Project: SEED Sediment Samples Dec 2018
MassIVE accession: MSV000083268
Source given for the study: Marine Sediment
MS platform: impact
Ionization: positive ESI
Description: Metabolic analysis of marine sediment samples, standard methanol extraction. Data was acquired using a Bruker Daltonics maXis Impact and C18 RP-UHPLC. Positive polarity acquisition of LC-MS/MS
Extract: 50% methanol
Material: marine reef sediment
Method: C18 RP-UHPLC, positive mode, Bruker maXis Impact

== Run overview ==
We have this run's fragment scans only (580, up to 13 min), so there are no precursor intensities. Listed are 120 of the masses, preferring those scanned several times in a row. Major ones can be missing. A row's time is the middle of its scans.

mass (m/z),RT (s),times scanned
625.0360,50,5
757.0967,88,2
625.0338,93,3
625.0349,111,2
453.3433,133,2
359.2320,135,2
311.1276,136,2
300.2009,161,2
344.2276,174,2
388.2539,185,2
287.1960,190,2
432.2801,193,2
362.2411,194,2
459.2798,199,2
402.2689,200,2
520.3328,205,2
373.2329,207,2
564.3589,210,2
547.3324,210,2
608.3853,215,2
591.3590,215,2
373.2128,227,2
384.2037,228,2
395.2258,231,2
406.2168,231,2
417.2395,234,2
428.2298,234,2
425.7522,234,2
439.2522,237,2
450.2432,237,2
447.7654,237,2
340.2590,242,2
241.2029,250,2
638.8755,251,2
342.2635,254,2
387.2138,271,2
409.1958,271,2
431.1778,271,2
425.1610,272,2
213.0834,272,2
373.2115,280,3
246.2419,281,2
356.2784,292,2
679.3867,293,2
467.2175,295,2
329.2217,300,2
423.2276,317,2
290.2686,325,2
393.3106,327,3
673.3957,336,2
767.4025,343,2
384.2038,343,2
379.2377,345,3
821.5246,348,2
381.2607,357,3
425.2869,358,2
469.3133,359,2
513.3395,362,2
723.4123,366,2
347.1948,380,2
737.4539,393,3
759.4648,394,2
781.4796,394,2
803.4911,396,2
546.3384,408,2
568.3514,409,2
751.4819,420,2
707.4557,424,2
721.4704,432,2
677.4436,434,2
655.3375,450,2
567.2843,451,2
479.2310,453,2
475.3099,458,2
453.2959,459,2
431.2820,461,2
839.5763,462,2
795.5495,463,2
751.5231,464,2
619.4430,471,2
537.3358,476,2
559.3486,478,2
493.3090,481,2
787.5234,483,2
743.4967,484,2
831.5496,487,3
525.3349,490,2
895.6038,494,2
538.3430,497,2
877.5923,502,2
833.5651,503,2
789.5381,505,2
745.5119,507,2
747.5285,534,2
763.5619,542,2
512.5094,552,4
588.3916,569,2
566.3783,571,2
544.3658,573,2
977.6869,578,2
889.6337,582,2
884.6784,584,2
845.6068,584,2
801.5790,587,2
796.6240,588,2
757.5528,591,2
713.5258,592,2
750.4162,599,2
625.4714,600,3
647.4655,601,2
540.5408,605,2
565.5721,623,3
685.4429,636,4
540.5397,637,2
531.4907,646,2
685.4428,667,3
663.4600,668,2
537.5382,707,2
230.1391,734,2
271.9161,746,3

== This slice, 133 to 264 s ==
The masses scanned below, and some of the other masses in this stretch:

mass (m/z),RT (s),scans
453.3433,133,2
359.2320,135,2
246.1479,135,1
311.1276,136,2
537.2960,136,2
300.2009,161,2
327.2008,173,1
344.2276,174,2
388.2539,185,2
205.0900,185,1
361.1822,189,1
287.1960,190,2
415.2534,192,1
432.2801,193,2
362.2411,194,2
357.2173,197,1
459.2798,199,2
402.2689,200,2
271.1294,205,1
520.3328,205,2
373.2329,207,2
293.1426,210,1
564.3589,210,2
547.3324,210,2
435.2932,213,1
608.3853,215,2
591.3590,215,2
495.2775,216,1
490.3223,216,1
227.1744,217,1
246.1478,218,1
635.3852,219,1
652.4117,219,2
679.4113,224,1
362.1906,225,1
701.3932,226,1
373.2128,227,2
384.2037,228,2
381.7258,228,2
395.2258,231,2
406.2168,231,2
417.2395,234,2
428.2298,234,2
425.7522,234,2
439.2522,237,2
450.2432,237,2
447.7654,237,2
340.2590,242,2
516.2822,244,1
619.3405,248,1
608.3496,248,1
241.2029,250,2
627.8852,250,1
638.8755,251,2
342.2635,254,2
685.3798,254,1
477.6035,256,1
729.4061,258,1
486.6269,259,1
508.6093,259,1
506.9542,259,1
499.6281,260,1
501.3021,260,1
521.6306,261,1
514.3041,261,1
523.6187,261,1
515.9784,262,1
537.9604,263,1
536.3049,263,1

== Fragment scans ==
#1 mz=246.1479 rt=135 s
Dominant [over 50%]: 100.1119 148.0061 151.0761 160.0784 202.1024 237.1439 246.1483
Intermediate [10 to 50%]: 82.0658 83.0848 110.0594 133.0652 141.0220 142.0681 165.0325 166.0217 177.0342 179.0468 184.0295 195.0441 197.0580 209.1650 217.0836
Fragments with one fitting formula: 110.0594 C6H8NO+, 100.1119 C6H14N+, 83.0848 C6H11+. No confident formula. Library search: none.

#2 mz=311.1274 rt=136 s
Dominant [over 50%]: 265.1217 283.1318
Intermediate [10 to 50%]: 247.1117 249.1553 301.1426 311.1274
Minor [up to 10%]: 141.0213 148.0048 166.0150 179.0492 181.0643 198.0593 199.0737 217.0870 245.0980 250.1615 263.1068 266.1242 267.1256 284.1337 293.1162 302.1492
Tentative composition C19H19O4+.
Annotated peaks: 179.0492 = C13H7O+ (C6H12O3 lost); 181.0643 = C13H9O+ (C6H10O3 lost); 265.1217 = C18H17O2+ (CH2O2 lost); 283.1318 = C18H19O3+ (CO lost); 311.1274 = C19H19O4+ (precursor)

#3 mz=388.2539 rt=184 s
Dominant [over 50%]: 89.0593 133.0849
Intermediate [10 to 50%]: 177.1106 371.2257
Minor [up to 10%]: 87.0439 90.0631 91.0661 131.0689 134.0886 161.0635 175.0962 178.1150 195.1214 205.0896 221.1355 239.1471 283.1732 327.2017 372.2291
Likely Octaethylene glycol, OCCOCCOCCOCCOCCOCCOCCOCCO (C16H34O9, [M+NH4]+). Class: Organooxygen compounds.
Possible structures for C16H34O9 [M+NH4]+ (probability): 90% Octaethylene glycol, OCCOCCOCCOCCOCCOCCOCCOCCO; 10% something else
Annotated peaks: 87.0439 = C4H7O2+; 89.0593 = C4H9O2+ (piece *CCOCCO); 133.0849 = C6H13O3+ (piece *CCOCCOCCO); 177.1106 = C8H17O4+ (piece *CCOCCOCCOCCO); 371.2257 = C16H35O9+ (NH3 lost)

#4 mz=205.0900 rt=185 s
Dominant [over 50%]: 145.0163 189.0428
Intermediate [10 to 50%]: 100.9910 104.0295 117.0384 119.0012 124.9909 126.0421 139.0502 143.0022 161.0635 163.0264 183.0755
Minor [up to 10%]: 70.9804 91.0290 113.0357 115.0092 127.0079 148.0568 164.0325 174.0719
No confident formula. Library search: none.

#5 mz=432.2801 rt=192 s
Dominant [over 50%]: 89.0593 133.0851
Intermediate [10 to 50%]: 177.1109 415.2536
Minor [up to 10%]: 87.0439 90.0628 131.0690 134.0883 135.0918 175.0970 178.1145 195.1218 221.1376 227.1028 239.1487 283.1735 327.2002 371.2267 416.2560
Likely Nonaethylene glycol, OCCOCCOCCOCCOCCOCCOCCOCCOCCO (C18H38O10, [M+NH4]+). Class: Organooxygen compounds.
Possible structures for C18H38O10 [M+NH4]+ (probability): 88% Nonaethylene glycol, OCCOCCOCCOCCOCCOCCOCCOCCOCCO; 12% something else
Annotated peaks: 87.0439 = C4H7O2+; 89.0593 = C4H9O2+ (piece *CCOCCO); 133.0851 = C6H13O3+ (piece *CCOCCOCCO); 177.1109 = C8H17O4+ (piece *CCOCCOCCOCCO); 221.1376 = C10H21O5+ (piece *CCOCCOCCOCCOCCO)

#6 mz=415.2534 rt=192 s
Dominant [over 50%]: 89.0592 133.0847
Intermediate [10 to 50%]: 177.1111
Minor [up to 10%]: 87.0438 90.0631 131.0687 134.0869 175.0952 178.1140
Appears at about the same time as scan 5, and the two masses fit one molecule, C18H38O10, as [M+NH4]+ there and [M+H]+ here. [M+H]+ of C18H38O10: Nonaethylene glycol, OCCOCCOCCOCCOCCOCCOCCOCCOCCO. Class: Organooxygen compounds.
Possible structures for C18H38O10 [M+H]+ (probability): 92% Nonaethylene glycol, OCCOCCOCCOCCOCCOCCOCCOCCOCCO; 8% something else
Annotated peaks: 87.0438 = C4H7O2+; 89.0592 = C4H9O2+ (piece *CCOCCO); 133.0847 = C6H13O3+ (piece *CCOCCOCCO); 177.1111 = C8H17O4+ (piece *CCOCCOCCOCCO)

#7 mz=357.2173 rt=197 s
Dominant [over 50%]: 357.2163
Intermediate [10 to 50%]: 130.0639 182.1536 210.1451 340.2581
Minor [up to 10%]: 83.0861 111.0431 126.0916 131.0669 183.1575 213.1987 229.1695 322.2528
Tentative composition C21H29N2O3+. This scan alone may not settle the call.
Annotated peaks: 83.0861 = C6H11+; 111.0431 = C6H7O2+; 126.0916 = C7H12NO+; 130.0639 = C9H8N+; 182.1536 = C11H20NO+ (C10H9NO2 lost); 229.1695 = C15H21N2+ (C6H8O3 lost); 357.2163 = C21H29N2O3+ (precursor)

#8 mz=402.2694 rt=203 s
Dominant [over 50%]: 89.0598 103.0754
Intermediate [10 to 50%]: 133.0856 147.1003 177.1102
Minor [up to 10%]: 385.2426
Likely COCCOCCOCCOCCOCCOCCOCCOCCO (C17H36O9, [M+NH4]+). Class: Organooxygen compounds.
Possible structures for C17H36O9 [M+NH4]+ (probability): 77% COCCOCCOCCOCCOCCOCCOCCOCCO; 23% something else
Annotated peaks: 89.0598 = C4H9O2+; 103.0754 = C5H11O2+ (piece *CCOCCOC); 133.0856 = C6H13O3+; 147.1003 = C7H15O3+ (piece *CCOCCOCCOC); 385.2426 = C17H37O9+ (NH3 lost)

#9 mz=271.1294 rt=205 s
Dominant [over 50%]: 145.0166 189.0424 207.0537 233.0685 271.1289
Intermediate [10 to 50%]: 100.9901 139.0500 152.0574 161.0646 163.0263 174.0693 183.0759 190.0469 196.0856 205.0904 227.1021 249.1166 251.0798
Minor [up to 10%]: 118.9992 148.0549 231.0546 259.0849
Reads as calcium adduct ion (CaC9H24N2O3Na+).

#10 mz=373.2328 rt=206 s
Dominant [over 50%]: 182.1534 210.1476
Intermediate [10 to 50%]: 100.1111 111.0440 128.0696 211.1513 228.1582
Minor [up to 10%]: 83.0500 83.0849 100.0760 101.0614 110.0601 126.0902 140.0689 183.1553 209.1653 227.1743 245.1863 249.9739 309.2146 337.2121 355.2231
Likely O=C(O)CCCCC(=O)NCCCCCCNC(=O)CCCCC(=O)O (C18H32N2O6, [M+H]+).
Possible structures for C18H32N2O6 [M+H]+ (probability): 74% O=C(O)CCCCC(=O)NCCCCCCNC(=O)CCCCC(=O)O; 26% something else
Annotated peaks: 100.1111 = C6H14N+; 111.0440 = C6H7O2+; 128.0696 = C6H10NO2+; 182.1534 = C11H20NO+ (C7H13NO5 lost); 210.1476 = C12H20NO2+ (C6H13NO4 lost); 227.1743 = C12H23N2O2+ (C6H10O4 lost); 228.1582 = C12H22NO3+ (piece *CCCCCCNC(=O)CCCCC(=O)O)

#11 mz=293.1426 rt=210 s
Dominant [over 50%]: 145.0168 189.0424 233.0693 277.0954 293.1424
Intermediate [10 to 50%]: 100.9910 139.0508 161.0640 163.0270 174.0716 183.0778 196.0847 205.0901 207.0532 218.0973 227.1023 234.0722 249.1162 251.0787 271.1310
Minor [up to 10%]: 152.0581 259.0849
Reads as calcium adduct ion (CaC15H25O3+).

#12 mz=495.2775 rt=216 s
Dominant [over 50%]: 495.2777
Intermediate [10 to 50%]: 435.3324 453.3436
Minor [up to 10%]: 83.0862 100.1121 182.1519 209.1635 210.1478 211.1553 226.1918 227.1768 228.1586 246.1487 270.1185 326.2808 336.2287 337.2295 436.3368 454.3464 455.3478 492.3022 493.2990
The ion is C21H44NaO11+. This ion alone may not settle the call.

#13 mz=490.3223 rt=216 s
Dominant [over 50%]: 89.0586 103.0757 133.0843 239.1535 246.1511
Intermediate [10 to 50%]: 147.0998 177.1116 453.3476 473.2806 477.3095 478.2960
Likely COCCOCCOCCOCCOCCOCCOCCOCCOCCOCCO (C21H44O11, [M+NH4]+). Class: Organooxygen compounds. This scan alone may not settle the call.
Possible structures for C21H44O11 [M+NH4]+ (probability): 71% COCCOCCOCCOCCOCCOCCOCCOCCOCCOCCO; 29% something else
Annotated peaks: 89.0586 = C4H9O2+; 103.0757 = C5H11O2+ (piece *CCOCCOC); 133.0843 = C6H13O3+; 177.1116 = C8H17O4+

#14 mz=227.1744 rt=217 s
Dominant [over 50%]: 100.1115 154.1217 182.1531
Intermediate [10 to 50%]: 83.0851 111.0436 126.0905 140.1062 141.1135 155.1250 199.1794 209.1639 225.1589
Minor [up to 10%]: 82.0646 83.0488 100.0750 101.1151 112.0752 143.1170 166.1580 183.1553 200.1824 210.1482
[M+H]+ of C12H22N2O2; best candidate, uncertain: 1,8-diazacyclotetradecane-2,7-dione, O=C1CCCCC(=O)NCCCCCCN1.
Possible structures for C12H22N2O2 [M+H]+ (probability): 58% 1,8-diazacyclotetradecane-2,7-dione, O=C1CCCCC(=O)NCCCCCCN1; 42% something else
Annotated peaks: 82.0646 = C5H8N+ (C7H15NO2 lost); 83.0488 = C5H7O+ (C7H16N2O lost); 83.0851 = C6H11+ (C6H12N2O2 lost); 100.0750 = C5H10NO+ (C7H13NO lost); 100.1115 = C6H14N+ (C6H9NO2 lost); 111.0436 = C6H7O2+ (C6H16N2 lost); 112.0752 = C6H10NO+ (C6H13NO lost); 126.0905 = C7H12NO+ (C5H11NO lost); 140.1062 = C8H14NO+ (C4H9NO lost); 154.1217 = C9H16NO+ (C3H7NO lost); 166.1580 = C11H20N+ (CH3NO2 lost); 182.1531 = C11H20NO+ (CH3NO lost); 199.1794 = C11H23N2O+ (CO lost); 209.1639 = C12H21N2O+ (H2O lost); 210.1482 = C12H20NO2+ (NH3 lost)

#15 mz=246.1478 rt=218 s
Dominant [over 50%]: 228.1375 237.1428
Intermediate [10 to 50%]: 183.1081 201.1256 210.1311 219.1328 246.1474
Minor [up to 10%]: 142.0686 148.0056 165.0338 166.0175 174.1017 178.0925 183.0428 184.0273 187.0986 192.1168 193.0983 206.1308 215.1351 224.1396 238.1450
Losses from the precursor: CH3NO to 201.1256. Fragments with one fitting formula: 174.1017 C10H12N3+. No confident formula. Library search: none.

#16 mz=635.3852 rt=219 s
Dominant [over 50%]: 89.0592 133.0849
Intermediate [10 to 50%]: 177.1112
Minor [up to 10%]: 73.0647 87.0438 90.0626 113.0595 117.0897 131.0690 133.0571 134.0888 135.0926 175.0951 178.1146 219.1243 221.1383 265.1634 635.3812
Likely HO-PEG14-OH, OCCOCCOCCOCCOCCOCCOCCOCCOCCOCCOCCOCCOCCOCCO (C28H58O15, [M+H]+). Class: Organooxygen compounds.
Possible structures for C28H58O15 [M+H]+ (probability): 82% HO-PEG14-OH, OCCOCCOCCOCCOCCOCCOCCOCCOCCOCCOCCOCCOCCOCCO; 18% something else
Annotated peaks: 87.0438 = C4H7O2+; 89.0592 = C4H9O2+ (piece *CCOCCO); 131.0690 = C6H11O3+; 133.0849 = C6H13O3+ (piece *CCOCCOCCO); 177.1112 = C8H17O4+ (piece *CCOCCOCCOCCO); 221.1383 = C10H21O5+ (piece *CCOCCOCCOCCOCCO); 635.3812 = C28H59O15+ (precursor)

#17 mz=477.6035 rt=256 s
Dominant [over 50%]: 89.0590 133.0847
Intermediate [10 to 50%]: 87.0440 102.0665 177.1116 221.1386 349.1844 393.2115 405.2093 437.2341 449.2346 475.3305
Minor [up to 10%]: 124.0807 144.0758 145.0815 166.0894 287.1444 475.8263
Fragments with one fitting formula: 144.0758 C5H10N3O2+, 89.0590 C4H9O2+, 87.0440 C4H7O2+. No confident formula. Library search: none.

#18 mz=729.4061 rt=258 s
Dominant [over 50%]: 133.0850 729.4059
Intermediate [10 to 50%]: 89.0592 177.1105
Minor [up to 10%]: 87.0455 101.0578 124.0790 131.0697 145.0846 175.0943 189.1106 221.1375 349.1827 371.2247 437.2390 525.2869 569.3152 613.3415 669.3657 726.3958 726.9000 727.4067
Fragments with one fitting formula: 133.0850 C6H13O3+, 131.0697 C6H11O3+, 89.0592 C4H9O2+. No confident formula. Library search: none.

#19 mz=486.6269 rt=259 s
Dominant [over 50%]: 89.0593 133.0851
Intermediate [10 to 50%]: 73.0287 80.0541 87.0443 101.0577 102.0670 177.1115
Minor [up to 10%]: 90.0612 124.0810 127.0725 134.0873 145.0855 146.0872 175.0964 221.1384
Fragments with one fitting formula: 145.0855 C7H13O3+, 133.0851 C6H13O3+, 89.0593 C4H9O2+. No confident formula. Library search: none.

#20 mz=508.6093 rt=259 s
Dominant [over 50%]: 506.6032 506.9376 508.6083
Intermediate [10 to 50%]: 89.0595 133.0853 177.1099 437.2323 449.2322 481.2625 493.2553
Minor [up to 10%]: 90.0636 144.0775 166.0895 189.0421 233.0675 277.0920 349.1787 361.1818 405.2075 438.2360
Fragments with one fitting formula: 133.0853 C6H13O3+, 89.0595 C4H9O2+. No confident formula. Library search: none.

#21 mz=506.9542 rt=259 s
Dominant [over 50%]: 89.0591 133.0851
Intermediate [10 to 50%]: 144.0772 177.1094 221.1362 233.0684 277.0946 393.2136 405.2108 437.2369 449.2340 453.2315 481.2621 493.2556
Fragments with one fitting formula: 133.0851 C6H13O3+, 89.0591 C4H9O2+. No confident formula. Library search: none.

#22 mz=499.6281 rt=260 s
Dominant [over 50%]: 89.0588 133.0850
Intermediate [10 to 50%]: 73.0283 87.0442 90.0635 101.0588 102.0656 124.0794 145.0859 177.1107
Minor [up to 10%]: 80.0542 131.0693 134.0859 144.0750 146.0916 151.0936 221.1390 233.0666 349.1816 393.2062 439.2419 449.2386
Fragments with one fitting formula: 133.0850 C6H13O3+, 131.0693 C6H11O3+, 102.0656 C3H8N3O+, 89.0588 C4H9O2+, 87.0442 C4H7O2+, 73.0283 C3H5O2+. No confident formula. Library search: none.

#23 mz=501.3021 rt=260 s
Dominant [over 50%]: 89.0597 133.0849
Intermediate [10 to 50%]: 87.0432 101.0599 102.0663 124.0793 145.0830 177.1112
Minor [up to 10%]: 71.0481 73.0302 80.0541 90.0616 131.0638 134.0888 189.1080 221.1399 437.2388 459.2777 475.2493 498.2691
Fragments with one fitting formula: 133.0849 C6H13O3+, 89.0597 C4H9O2+, 87.0432 C4H7O2+. No confident formula. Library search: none.

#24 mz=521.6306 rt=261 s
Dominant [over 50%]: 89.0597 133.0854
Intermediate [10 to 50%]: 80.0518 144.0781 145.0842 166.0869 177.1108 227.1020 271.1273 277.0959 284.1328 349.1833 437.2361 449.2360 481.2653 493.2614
Fragments with one fitting formula: 133.0854 C6H13O3+, 89.0597 C4H9O2+. No confident formula. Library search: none.

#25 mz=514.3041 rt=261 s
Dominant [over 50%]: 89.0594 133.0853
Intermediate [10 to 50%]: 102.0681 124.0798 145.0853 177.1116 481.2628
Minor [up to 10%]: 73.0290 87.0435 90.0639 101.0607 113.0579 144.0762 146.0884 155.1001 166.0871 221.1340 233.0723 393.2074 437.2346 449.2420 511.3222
Fragments with one fitting formula: 145.0853 C7H13O3+, 133.0853 C6H13O3+, 89.0594 C4H9O2+, 87.0435 C4H7O2+. No confident formula. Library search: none.

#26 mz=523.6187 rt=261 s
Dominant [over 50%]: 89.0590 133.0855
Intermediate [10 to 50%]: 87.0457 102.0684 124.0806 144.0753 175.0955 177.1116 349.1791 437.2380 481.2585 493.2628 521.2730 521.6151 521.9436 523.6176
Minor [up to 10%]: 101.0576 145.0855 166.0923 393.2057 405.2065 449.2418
Fragments with one fitting formula: 145.0855 C7H13O3+, 133.0855 C6H13O3+, 89.0590 C4H9O2+. No confident formula. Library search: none.

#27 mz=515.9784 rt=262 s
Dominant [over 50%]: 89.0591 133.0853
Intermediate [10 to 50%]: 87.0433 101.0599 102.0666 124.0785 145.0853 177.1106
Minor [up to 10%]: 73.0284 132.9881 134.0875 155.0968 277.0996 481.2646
Fragments with one fitting formula: 145.0853 C7H13O3+, 133.0853 C6H13O3+, 89.0591 C4H9O2+, 87.0433 C4H7O2+, 73.0284 C3H5O2+. No confident formula. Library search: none.

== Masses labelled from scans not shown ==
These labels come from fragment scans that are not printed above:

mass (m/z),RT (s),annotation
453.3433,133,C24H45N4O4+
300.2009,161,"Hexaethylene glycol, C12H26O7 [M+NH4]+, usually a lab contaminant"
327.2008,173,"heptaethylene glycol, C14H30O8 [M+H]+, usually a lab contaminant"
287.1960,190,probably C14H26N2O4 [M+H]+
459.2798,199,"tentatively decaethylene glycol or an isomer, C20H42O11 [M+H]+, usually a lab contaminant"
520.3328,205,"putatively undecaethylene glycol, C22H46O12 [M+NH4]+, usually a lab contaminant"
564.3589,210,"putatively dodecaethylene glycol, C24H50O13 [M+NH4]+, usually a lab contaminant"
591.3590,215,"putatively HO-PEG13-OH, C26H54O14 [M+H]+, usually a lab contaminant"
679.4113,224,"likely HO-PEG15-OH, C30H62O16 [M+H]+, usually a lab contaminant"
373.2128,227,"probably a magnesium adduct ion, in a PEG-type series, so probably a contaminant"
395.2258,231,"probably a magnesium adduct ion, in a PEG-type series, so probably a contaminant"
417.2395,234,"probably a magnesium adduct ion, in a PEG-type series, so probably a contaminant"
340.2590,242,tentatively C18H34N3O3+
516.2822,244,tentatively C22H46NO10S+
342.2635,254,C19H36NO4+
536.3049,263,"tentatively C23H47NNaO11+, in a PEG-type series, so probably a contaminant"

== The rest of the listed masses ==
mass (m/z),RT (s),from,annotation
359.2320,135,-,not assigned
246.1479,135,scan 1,not assigned
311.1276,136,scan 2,tentatively C19H19O4+
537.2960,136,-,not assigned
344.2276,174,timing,"probably [M+NH4]+ of the molecule that gives 327.2008 (heptaethylene glycol), usually a lab contaminant"
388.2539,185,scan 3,"likely Octaethylene glycol, C16H34O9 [M+NH4]+, usually a lab contaminant"
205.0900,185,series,"probably an ethoxylated polymer, one of a series 44.026 Da apart in neutral mass"
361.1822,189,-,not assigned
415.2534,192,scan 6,"Nonaethylene glycol, C18H38O10 [M+H]+, usually a lab contaminant"
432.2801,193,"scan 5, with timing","probably [M+NH4]+ of the molecule that gives 415.2534 (Nonaethylene glycol), usually a lab contaminant"
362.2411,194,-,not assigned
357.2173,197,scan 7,tentatively C21H29N2O3+
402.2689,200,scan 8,"likely COCCOCCOCCOCCOCCOCCOCCOCCO, C17H36O9 [M+NH4]+, usually a lab contaminant"
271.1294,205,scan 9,"probably a calcium adduct ion, in a PEG-type series, so probably a contaminant"
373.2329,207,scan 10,"likely O=C(O)CCCCC(=O)NCCCCCCNC(=O)CCCCC(=O)O, C18H32N2O6 [M+H]+, usually a lab contaminant"
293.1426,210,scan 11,"probably a calcium adduct ion, in a PEG-type series, so probably a contaminant"
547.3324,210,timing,"probably [M+H]+ of the molecule that gives 564.3589 (putatively dodecaethylene glycol), usually a lab contaminant"
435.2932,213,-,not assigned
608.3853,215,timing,"probably [M+NH4]+ of the molecule that gives 591.3590 (putatively HO-PEG13-OH), usually a lab contaminant"
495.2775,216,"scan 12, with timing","probably [M+Na]+ of the molecule that gives 490.3223 (likely COCCOCCOCCOCCOCCOCCOCCOCCOCCOCCO), usually a lab contaminant"
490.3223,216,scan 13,"likely COCCOCCOCCOCCOCCOCCOCCOCCOCCOCCO, C21H44O11 [M+NH4]+, usually a lab contaminant"
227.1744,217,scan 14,"tentatively 1,8-diazacyclotetradecane-2,7-dione, C12H22N2O2 [M+H]+, usually a lab contaminant"
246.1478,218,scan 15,not assigned
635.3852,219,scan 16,"likely HO-PEG14-OH, C28H58O15 [M+H]+, usually a lab contaminant"
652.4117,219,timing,"probably [M+NH4]+ of the molecule that gives 635.3852 (likely HO-PEG14-OH), usually a lab contaminant"
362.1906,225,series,"probably an ethoxylated polymer, one of a series 44.026 Da apart in neutral mass"
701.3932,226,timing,"probably [M+Na]+ of the molecule that gives 679.4113 (likely HO-PEG15-OH), usually a lab contaminant"
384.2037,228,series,"probably an ethoxylated polymer, one of a series 44.026 Da apart in neutral mass"
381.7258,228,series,"probably an ethoxylated polymer, one of a series 44.026 Da apart in neutral mass"
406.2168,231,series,"probably an ethoxylated polymer, one of a series 44.026 Da apart in neutral mass"
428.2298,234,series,"probably an ethoxylated polymer, one of a series 44.026 Da apart in neutral mass"
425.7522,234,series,"probably an ethoxylated polymer, one of a series 44.026 Da apart in neutral mass"
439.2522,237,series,"probably an ethoxylated polymer, one of a series 44.026 Da apart in neutral mass"
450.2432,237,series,"probably an ethoxylated polymer, one of a series 44.026 Da apart in neutral mass"
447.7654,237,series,"probably an ethoxylated polymer, one of a series 44.026 Da apart in neutral mass"
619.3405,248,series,"probably an ethoxylated polymer, one of a series 44.026 Da apart in neutral mass"
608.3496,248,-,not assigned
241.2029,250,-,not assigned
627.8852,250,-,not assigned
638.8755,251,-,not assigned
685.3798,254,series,"probably an ethoxylated polymer, one of a series 44.026 Da apart in neutral mass"
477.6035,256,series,"probably an ethoxylated polymer, one of a series 44.026 Da apart in neutral mass"
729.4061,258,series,"probably an ethoxylated polymer, one of a series 44.026 Da apart in neutral mass"
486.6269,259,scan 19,not assigned
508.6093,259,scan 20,not assigned
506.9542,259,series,"probably an ethoxylated polymer, one of a series 44.026 Da apart in neutral mass"
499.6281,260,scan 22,not assigned
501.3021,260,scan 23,not assigned
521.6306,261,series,"probably an ethoxylated polymer, one of a series 44.026 Da apart in neutral mass"
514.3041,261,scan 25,not assigned
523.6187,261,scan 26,not assigned
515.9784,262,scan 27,not assigned
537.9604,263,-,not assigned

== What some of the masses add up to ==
- At 173 s, 2 masses probably come from one molecule, heptaethylene glycol (C14H30O8), usually a lab contaminant: 327.2008 [M+H]+ and 344.2276 [M+NH4]+.
- At 192 s, 2 masses probably come from one molecule, Nonaethylene glycol (C18H38O10), usually a lab contaminant: 415.2534 [M+H]+ and 432.2801 [M+NH4]+.
- At 210 s, 2 masses probably come from one molecule, putatively dodecaethylene glycol (C24H50O13), usually a lab contaminant: 564.3589 [M+NH4]+ and 547.3324 [M+H]+.
- At 215 s, 2 masses probably come from one molecule, putatively HO-PEG13-OH (C26H54O14), usually a lab contaminant: 591.3590 [M+H]+ and 608.3853 [M+NH4]+.
- At 216 s, 2 masses probably come from one molecule, likely COCCOCCOCCOCCOCCOCCOCCOCCOCCOCCO (C21H44O11), usually a lab contaminant: 490.3223 [M+NH4]+ and 495.2775 [M+Na]+.
- At 219 s, 2 masses probably come from one molecule, likely HO-PEG14-OH (C28H58O15), usually a lab contaminant: 635.3852 [M+H]+ and 652.4117 [M+NH4]+.
- At 224 s, 2 masses probably come from one molecule, likely HO-PEG15-OH (C30H62O16), usually a lab contaminant: 679.4113 [M+H]+ and 701.3932 [M+Na]+.